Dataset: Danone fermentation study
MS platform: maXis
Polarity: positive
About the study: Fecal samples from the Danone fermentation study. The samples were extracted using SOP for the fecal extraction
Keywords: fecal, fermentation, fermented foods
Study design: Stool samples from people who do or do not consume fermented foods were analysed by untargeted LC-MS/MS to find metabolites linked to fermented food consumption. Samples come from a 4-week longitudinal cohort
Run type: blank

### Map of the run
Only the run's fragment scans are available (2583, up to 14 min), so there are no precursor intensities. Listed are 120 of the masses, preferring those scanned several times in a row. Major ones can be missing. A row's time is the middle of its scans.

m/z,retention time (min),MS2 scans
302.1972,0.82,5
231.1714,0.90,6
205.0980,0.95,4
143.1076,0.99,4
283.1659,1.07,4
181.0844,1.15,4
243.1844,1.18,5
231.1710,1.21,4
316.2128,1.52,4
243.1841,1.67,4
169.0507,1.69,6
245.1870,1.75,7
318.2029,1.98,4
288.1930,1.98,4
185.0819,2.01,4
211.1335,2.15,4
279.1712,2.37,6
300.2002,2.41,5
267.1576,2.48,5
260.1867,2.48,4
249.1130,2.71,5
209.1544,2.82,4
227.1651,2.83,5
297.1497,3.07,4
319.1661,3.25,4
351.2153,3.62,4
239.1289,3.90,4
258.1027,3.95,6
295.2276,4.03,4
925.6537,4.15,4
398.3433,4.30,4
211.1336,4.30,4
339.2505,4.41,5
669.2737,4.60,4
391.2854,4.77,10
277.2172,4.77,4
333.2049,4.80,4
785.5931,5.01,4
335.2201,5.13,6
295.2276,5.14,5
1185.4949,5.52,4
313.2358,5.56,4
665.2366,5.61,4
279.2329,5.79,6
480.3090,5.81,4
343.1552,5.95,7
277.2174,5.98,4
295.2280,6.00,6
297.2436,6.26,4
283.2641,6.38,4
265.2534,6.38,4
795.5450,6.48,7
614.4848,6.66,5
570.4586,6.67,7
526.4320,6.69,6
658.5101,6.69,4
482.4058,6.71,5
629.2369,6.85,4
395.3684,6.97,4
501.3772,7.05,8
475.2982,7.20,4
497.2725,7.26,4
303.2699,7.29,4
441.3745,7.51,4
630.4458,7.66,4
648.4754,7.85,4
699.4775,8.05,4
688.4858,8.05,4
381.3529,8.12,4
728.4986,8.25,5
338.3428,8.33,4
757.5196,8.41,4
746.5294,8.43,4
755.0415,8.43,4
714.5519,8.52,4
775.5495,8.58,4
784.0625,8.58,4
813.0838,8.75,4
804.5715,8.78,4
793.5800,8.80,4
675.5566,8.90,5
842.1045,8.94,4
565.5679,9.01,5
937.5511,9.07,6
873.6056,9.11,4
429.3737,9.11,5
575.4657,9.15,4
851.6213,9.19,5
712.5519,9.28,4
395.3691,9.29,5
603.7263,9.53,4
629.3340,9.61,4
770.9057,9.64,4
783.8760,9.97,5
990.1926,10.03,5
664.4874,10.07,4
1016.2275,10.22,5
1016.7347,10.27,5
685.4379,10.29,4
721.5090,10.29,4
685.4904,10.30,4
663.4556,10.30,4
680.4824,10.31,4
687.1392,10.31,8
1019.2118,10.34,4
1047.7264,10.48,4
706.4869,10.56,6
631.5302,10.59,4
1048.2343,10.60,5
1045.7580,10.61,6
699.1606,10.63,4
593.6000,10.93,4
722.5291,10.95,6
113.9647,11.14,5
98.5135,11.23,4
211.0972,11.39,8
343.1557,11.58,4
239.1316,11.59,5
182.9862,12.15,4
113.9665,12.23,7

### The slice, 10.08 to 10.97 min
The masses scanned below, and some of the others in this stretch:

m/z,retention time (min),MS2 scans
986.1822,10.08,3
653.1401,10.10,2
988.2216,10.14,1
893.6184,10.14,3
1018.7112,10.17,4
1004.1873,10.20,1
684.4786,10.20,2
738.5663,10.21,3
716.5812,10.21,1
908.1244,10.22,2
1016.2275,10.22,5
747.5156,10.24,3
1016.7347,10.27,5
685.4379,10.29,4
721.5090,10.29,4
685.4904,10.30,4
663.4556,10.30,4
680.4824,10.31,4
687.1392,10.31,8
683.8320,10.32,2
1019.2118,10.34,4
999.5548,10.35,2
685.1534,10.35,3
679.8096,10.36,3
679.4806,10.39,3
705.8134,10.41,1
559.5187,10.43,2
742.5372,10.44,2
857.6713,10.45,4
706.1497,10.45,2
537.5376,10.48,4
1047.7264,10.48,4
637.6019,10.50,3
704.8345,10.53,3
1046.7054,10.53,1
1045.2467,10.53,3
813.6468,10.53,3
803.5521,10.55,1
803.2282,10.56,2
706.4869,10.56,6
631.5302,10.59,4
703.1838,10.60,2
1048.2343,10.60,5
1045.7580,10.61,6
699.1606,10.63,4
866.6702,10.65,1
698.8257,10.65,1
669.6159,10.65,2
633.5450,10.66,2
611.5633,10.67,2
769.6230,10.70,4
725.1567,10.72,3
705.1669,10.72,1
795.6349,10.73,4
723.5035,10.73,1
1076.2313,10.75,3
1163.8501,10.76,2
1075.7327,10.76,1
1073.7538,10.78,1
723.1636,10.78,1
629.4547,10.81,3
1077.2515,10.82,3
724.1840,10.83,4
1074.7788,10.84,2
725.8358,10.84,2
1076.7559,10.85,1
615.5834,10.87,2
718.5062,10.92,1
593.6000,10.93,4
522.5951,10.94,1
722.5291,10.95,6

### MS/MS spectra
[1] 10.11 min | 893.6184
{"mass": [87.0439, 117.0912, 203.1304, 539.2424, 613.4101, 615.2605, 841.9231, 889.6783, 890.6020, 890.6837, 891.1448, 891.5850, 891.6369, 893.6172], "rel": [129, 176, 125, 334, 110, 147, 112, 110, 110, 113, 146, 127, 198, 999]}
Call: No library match. No confident formula. By mass alone: 87.0439 C4H7O2+.

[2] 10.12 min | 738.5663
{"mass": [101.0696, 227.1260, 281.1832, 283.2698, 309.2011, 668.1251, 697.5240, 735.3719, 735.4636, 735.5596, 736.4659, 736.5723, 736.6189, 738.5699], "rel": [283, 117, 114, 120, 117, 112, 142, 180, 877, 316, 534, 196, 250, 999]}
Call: The ion is C44H77NNaO6+. Another ion of the same compound would help confirm this.

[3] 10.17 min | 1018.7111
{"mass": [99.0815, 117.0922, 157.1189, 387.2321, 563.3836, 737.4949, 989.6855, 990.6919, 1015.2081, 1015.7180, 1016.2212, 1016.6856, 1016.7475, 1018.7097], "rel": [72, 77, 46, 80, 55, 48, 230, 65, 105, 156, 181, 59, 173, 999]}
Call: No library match. No confident formula. By mass alone: 117.0922 C6H13O2+, 99.0815 C6H11O+.

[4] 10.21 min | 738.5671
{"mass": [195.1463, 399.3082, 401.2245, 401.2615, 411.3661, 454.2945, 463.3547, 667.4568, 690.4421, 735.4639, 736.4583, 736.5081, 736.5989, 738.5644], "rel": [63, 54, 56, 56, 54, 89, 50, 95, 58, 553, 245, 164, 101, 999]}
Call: Ion formula probably C44H77NNaO6+. Another ion of the same compound would help confirm this.

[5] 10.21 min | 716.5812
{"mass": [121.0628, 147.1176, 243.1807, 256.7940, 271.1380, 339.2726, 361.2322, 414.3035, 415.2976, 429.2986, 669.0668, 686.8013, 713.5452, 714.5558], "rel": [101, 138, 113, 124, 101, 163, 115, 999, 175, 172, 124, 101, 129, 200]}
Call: Ion formula probably C44H78NO6+.

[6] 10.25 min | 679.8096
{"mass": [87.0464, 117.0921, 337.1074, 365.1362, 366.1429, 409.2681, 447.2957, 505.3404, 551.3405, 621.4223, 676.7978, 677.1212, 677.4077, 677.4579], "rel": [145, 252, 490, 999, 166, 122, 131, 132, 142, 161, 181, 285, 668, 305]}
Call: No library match. No confident formula. By mass alone: 117.0921 C6H13O2+.

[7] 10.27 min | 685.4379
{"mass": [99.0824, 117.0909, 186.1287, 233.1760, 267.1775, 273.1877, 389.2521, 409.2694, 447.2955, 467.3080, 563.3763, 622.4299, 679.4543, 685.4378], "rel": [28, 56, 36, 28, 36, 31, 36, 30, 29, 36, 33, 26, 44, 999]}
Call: Ion formula probably C42H63NaO4P+. Another ion of the same compound would help confirm this.

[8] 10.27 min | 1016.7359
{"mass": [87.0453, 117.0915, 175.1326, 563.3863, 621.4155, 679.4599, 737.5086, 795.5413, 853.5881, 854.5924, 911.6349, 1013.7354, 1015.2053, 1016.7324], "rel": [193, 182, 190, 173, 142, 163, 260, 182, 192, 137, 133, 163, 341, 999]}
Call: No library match. No confident formula. By mass alone: 87.0453 C4H7O2+.

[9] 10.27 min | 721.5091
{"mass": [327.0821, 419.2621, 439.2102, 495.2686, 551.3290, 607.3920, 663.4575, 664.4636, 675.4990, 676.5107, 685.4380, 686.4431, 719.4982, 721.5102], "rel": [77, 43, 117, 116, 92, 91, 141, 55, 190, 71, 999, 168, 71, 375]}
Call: Ion formula probably C44H70N2O4P+. Another ion of the same compound would help confirm this. Much of the strong signal is not assigned to this ion.

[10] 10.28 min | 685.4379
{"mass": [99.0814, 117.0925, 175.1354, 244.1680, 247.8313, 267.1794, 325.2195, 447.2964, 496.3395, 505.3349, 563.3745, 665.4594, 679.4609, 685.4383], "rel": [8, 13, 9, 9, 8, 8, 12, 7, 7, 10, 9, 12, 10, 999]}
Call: Ion formula probably C42H63NaO4P+. Another ion of the same compound would help confirm this.

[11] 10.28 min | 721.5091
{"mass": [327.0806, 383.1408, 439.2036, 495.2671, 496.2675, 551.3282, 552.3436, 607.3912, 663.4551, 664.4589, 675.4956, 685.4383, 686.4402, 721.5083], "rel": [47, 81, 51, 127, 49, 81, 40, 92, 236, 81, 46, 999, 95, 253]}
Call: Ion formula probably C44H70N2O4P+. Another ion of the same compound would help confirm this. Much of the strong signal is not assigned to this ion.

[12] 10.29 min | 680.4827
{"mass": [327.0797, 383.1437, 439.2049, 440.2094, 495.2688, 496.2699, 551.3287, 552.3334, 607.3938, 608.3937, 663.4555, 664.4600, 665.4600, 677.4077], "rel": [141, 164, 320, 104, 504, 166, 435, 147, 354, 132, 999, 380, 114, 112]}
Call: [M+NH4]+ of C42H63O4P, probably Tris(2,4-di-tert-butylphenyl)phosphate, CC(C)(C)c1ccc(OP(=O)(Oc2ccc(C(C)(C)C)cc2C(C)(C)C)Oc2ccc(C(C)(C)C)cc2C(C)(C)C)c(C(C)(C)C)c1. Class: Organic phosphoric acids and derivatives.
Structure candidates for C42H63O4P [M+NH4]+, most likely first:
- Tris(2,4-di-tert-butylphenyl)phosphate, CC(C)(C)c1ccc(OP(=O)(Oc2ccc(C(C)(C)C)cc2C(C)(C)C)Oc2ccc(C(C)(C)C)cc2C(C)(C)C)c(C(C)(C)C)c1 0.76
- something else 0.24
Fragment ions:
- 327.0797 C18H16O4P+
- 383.1437 C22H24O4P+
- 439.2049 C26H32O4P+
- 495.2688 C30H40O4P+
- 551.3287 C34H48O4P+
- 607.3938 C38H56O4P+
- 608.3937 C37H55NO4P+
- 663.4555 C42H64O4P+

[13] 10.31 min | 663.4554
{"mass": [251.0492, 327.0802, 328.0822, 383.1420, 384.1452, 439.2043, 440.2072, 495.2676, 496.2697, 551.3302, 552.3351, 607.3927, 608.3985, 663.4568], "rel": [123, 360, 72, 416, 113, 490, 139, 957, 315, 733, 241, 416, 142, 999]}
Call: Appears at about the same time as scan 12, and the two masses fit one molecule, C42H63O4P, as [M+NH4]+ there and [M+H]+ here. Tris(2,4-di-tert-butylphenyl)phosphate, C42H63O4P, [M+H]+, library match (level 2). SMILES CC(C)(C)c1ccc(OP(=O)(Oc2ccc(C(C)(C)C)cc2C(C)(C)C)Oc2ccc(C(C)(C)C)cc2C(C)(C)C)c(C(C)(C)C)c1. Class: Organic phosphoric acids and derivatives.
Fragment ions:
- 383.1420 C22H24O4P+
- 439.2043 C26H32O4P+
- 495.2676 C30H40O4P+
- 551.3302 C34H48O4P+
- 607.3927 C38H56O4P+
- 663.4568 precursor

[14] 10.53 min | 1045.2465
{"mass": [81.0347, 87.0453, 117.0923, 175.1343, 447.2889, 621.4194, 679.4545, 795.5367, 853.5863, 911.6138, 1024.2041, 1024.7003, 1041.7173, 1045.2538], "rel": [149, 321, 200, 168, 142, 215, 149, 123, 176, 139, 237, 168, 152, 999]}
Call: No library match. No confident formula. By mass alone: 117.0923 C6H13O2+, 87.0453 C4H7O2+, 81.0347 C5H5O+.

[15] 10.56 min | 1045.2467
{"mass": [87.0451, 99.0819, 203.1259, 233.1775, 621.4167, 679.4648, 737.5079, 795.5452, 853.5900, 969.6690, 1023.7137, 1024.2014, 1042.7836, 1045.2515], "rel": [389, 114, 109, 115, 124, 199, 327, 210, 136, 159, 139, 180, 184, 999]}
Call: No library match. No confident formula. By mass alone: 99.0819 C6H11O+, 87.0451 C4H7O2+.

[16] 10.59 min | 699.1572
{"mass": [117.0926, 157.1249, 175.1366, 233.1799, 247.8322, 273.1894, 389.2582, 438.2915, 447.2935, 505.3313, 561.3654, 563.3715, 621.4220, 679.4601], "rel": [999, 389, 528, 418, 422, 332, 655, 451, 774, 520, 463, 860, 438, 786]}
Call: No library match. No confident formula. By mass alone: 117.0926 C6H13O2+.

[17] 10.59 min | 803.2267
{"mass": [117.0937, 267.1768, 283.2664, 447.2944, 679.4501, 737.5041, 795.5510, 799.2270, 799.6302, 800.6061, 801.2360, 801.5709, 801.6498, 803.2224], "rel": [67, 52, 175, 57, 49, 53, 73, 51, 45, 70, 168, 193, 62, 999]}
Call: Ion formula probably C34H43O22+. Another ion of the same compound would help confirm this.

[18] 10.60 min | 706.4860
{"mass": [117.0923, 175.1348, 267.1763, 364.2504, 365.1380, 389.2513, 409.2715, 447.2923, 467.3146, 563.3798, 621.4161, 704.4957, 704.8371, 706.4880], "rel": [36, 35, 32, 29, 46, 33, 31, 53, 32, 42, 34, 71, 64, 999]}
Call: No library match. No confident formula. By mass alone: 117.0923 C6H13O2+.

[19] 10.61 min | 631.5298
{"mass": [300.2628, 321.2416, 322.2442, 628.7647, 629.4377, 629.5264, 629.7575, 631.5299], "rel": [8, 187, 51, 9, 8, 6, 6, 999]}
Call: Ion formula probably C38H72NaO5+.
Fragment ions:
- 321.2416 C18H34NaO3+
- 631.5299 precursor

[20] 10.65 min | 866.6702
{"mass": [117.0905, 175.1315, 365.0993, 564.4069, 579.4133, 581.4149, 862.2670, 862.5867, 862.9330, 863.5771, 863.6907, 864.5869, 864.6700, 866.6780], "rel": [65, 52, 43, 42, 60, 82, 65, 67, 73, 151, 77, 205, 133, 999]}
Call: Ion formula probably C48H93NNaO10+. Another ion of the same compound would help confirm this.

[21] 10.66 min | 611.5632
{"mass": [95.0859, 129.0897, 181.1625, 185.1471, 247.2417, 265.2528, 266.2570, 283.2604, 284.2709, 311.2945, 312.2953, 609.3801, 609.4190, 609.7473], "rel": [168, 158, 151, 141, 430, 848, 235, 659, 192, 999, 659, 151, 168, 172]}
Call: Ion formula probably C38H75O5+.

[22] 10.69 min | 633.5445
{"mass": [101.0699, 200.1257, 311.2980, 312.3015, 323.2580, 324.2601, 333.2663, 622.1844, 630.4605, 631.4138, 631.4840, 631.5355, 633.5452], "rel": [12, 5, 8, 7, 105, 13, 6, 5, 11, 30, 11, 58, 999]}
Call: Ion formula probably C38H74NaO5+. Another ion of the same compound would help confirm this.

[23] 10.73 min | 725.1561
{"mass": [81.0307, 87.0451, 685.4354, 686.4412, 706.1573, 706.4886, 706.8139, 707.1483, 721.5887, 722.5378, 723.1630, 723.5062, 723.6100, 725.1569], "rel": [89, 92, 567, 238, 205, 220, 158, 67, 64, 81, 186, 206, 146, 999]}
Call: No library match. No confident formula. Mass differences fit H2O to 707.1483. By mass alone: 87.0451 C4H7O2+.

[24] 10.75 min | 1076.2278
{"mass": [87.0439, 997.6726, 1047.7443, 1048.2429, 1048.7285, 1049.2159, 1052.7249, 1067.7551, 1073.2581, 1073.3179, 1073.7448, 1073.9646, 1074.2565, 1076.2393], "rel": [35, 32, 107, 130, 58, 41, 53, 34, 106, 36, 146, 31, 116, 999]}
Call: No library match. No confident formula. Mass differences fit HCN to 1049.2159. By mass alone: 87.0439 C4H7O2+.

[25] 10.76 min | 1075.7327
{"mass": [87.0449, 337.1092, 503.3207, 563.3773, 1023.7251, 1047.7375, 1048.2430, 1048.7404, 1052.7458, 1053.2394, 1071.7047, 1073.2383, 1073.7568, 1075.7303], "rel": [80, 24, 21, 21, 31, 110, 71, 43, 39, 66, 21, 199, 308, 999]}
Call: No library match. No confident formula. Mass differences fit CO to 1047.7375. By mass alone: 87.0449 C4H7O2+.

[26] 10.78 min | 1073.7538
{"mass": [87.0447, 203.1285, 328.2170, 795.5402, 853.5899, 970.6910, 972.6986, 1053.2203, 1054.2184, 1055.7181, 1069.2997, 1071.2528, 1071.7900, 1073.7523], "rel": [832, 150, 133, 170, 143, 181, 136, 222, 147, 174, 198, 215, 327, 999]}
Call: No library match. No confident formula. By mass alone: 87.0447 C4H7O2+.

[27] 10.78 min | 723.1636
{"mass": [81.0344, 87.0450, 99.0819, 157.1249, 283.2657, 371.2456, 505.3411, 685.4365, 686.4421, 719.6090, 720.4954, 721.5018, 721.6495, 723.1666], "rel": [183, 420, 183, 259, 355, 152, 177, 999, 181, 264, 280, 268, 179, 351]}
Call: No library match. No confident formula. By mass alone: 99.0819 C6H11O+, 87.0450 C4H7O2+, 81.0344 C5H5O+.

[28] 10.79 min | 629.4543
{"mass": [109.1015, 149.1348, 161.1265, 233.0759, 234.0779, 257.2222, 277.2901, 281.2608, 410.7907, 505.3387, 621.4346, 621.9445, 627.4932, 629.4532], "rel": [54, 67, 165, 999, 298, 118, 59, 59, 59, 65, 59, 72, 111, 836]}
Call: Ion formula probably C37H61N2O6+. This scan alone may not settle the call.

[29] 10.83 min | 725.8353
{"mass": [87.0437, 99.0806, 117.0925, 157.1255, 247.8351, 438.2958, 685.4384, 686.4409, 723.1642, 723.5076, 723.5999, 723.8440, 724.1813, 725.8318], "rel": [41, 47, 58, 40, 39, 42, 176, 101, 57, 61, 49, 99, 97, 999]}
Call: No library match. No confident formula. By mass alone: 117.0925 C6H13O2+, 87.0437 C4H7O2+.

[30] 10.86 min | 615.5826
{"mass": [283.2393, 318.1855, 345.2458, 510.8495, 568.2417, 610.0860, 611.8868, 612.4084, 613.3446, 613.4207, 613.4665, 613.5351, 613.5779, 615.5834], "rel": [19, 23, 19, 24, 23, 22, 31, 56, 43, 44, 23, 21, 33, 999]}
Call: Ion formula probably C38H76N2NaO2+. Another ion of the same compound would help confirm this.

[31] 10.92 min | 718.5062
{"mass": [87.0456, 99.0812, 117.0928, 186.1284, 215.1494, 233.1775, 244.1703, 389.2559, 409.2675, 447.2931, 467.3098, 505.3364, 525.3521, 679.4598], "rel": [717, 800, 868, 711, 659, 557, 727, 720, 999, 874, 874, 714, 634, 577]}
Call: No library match. No confident formula. By mass alone: 117.0928 C6H13O2+, 87.0456 C4H7O2+.

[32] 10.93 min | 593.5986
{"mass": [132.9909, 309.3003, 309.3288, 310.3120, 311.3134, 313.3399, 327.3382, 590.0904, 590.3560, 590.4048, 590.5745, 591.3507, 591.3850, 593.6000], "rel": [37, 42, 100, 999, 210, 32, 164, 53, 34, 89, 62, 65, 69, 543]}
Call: Tentatively CCCCCCCCCCCCCCCCCC(=O)NCCNC(=O)CCCCCCCCCCCCCCCCC or a related isomer (C38H76N2O2, [M+H]+). This scan alone may not settle the call.
Fragment ions:
- 309.3288 C20H41N2+
- 310.3120 C20H40NO+
- 327.3382 C20H43N2O+
- 593.6000 precursor

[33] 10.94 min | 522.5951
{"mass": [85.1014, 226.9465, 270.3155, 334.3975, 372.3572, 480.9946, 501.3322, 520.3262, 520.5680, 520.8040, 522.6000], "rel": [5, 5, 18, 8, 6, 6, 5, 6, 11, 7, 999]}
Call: Ion formula probably C36H76N+. This scan alone may not settle the call.

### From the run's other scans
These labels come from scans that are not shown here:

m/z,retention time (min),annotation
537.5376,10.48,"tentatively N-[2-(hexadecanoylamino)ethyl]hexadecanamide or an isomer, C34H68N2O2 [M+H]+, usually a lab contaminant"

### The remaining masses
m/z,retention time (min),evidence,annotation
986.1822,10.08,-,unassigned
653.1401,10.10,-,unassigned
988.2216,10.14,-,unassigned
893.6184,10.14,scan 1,unassigned
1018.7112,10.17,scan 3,unassigned
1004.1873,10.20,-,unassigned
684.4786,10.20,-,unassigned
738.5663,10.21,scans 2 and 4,probably C44H77NNaO6+
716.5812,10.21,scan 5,tentatively C44H78NO6+
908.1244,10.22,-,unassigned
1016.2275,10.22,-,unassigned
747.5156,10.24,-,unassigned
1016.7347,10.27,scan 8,unassigned
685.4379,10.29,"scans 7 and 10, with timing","probably [M+Na]+ of the molecule that gives 663.4556 (putatively Tris(2,4-di-tert-butylphenyl)phosphate), usually a lab contaminant"
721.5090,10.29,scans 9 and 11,tentatively C44H70N2O4P+ (the spectrum may be mixed)
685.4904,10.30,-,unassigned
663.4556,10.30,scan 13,"putatively Tris(2,4-di-tert-butylphenyl)phosphate, C42H63O4P [M+H]+, usually a lab contaminant"
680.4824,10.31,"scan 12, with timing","probably [M+NH4]+ of the molecule that gives 663.4556 (putatively Tris(2,4-di-tert-butylphenyl)phosphate), usually a lab contaminant"
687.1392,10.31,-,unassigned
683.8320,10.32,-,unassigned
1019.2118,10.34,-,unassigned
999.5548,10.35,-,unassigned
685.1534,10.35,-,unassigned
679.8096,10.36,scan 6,unassigned
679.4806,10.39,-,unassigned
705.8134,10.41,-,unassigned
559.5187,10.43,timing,"probably [M+Na]+ of the molecule that gives 537.5376 (tentatively N-[2-(hexadecanoylamino)ethyl]hexadecanamide or an isomer), usually a lab contaminant"
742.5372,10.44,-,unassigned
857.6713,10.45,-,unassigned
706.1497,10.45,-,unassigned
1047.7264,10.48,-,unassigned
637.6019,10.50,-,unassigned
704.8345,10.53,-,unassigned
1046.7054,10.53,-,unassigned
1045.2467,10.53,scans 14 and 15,unassigned
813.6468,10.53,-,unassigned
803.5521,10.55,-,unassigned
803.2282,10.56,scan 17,tentatively C34H43O22+
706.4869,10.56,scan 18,unassigned
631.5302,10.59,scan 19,tentatively C38H72NaO5+
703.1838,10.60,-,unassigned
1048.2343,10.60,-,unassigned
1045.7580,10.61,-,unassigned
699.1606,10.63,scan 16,unassigned
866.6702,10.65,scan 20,tentatively C48H93NNaO10+
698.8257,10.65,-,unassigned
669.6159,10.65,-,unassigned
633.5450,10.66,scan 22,tentatively C38H74NaO5+
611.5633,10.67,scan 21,tentatively C38H75O5+
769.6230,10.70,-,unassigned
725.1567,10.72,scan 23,unassigned
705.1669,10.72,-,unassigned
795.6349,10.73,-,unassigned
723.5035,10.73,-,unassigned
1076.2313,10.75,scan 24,unassigned
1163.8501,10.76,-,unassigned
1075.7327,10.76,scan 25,unassigned
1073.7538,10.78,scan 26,unassigned
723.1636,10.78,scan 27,unassigned
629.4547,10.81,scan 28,tentatively C37H61N2O6+
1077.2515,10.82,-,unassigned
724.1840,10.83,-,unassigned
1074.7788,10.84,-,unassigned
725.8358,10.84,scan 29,unassigned
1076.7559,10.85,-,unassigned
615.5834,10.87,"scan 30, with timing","probably [M+Na]+ of the molecule that gives 593.6000 (C38H76N2O2), usually a lab contaminant"
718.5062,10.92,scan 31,unassigned
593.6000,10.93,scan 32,"tentatively CCCCCCCCCCCCCCCCCC(=O)NCCNC(=O)CCCCCCCCCCCCCCCCC or an isomer, C38H76N2O2 [M+H]+, usually a lab contaminant"
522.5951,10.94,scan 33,tentatively C36H76N+
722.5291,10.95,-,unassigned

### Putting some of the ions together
- At 10.30 min, 3 masses probably come from one molecule, putatively Tris(2,4-di-tert-butylphenyl)phosphate (C42H63O4P), usually a lab contaminant: 663.4556 [M+H]+, 685.4379 [M+Na]+ and 680.4824 [M+NH4]+.
- At 10.48 min, 2 masses probably come from one molecule, tentatively N-[2-(hexadecanoylamino)ethyl]hexadecanamide or an isomer (C34H68N2O2), usually a lab contaminant: 537.5376 [M+H]+ and 559.5187 [M+Na]+.
- At 10.93 min, 2 masses probably come from one molecule, tentatively CCCCCCCCCCCCCCCCCC(=O)NCCNC(=O)CCCCCCCCCCCCCCCCC or an isomer (C38H76N2O2), usually a lab contaminant: 593.6000 [M+H]+ and 615.5834 [M+Na]+.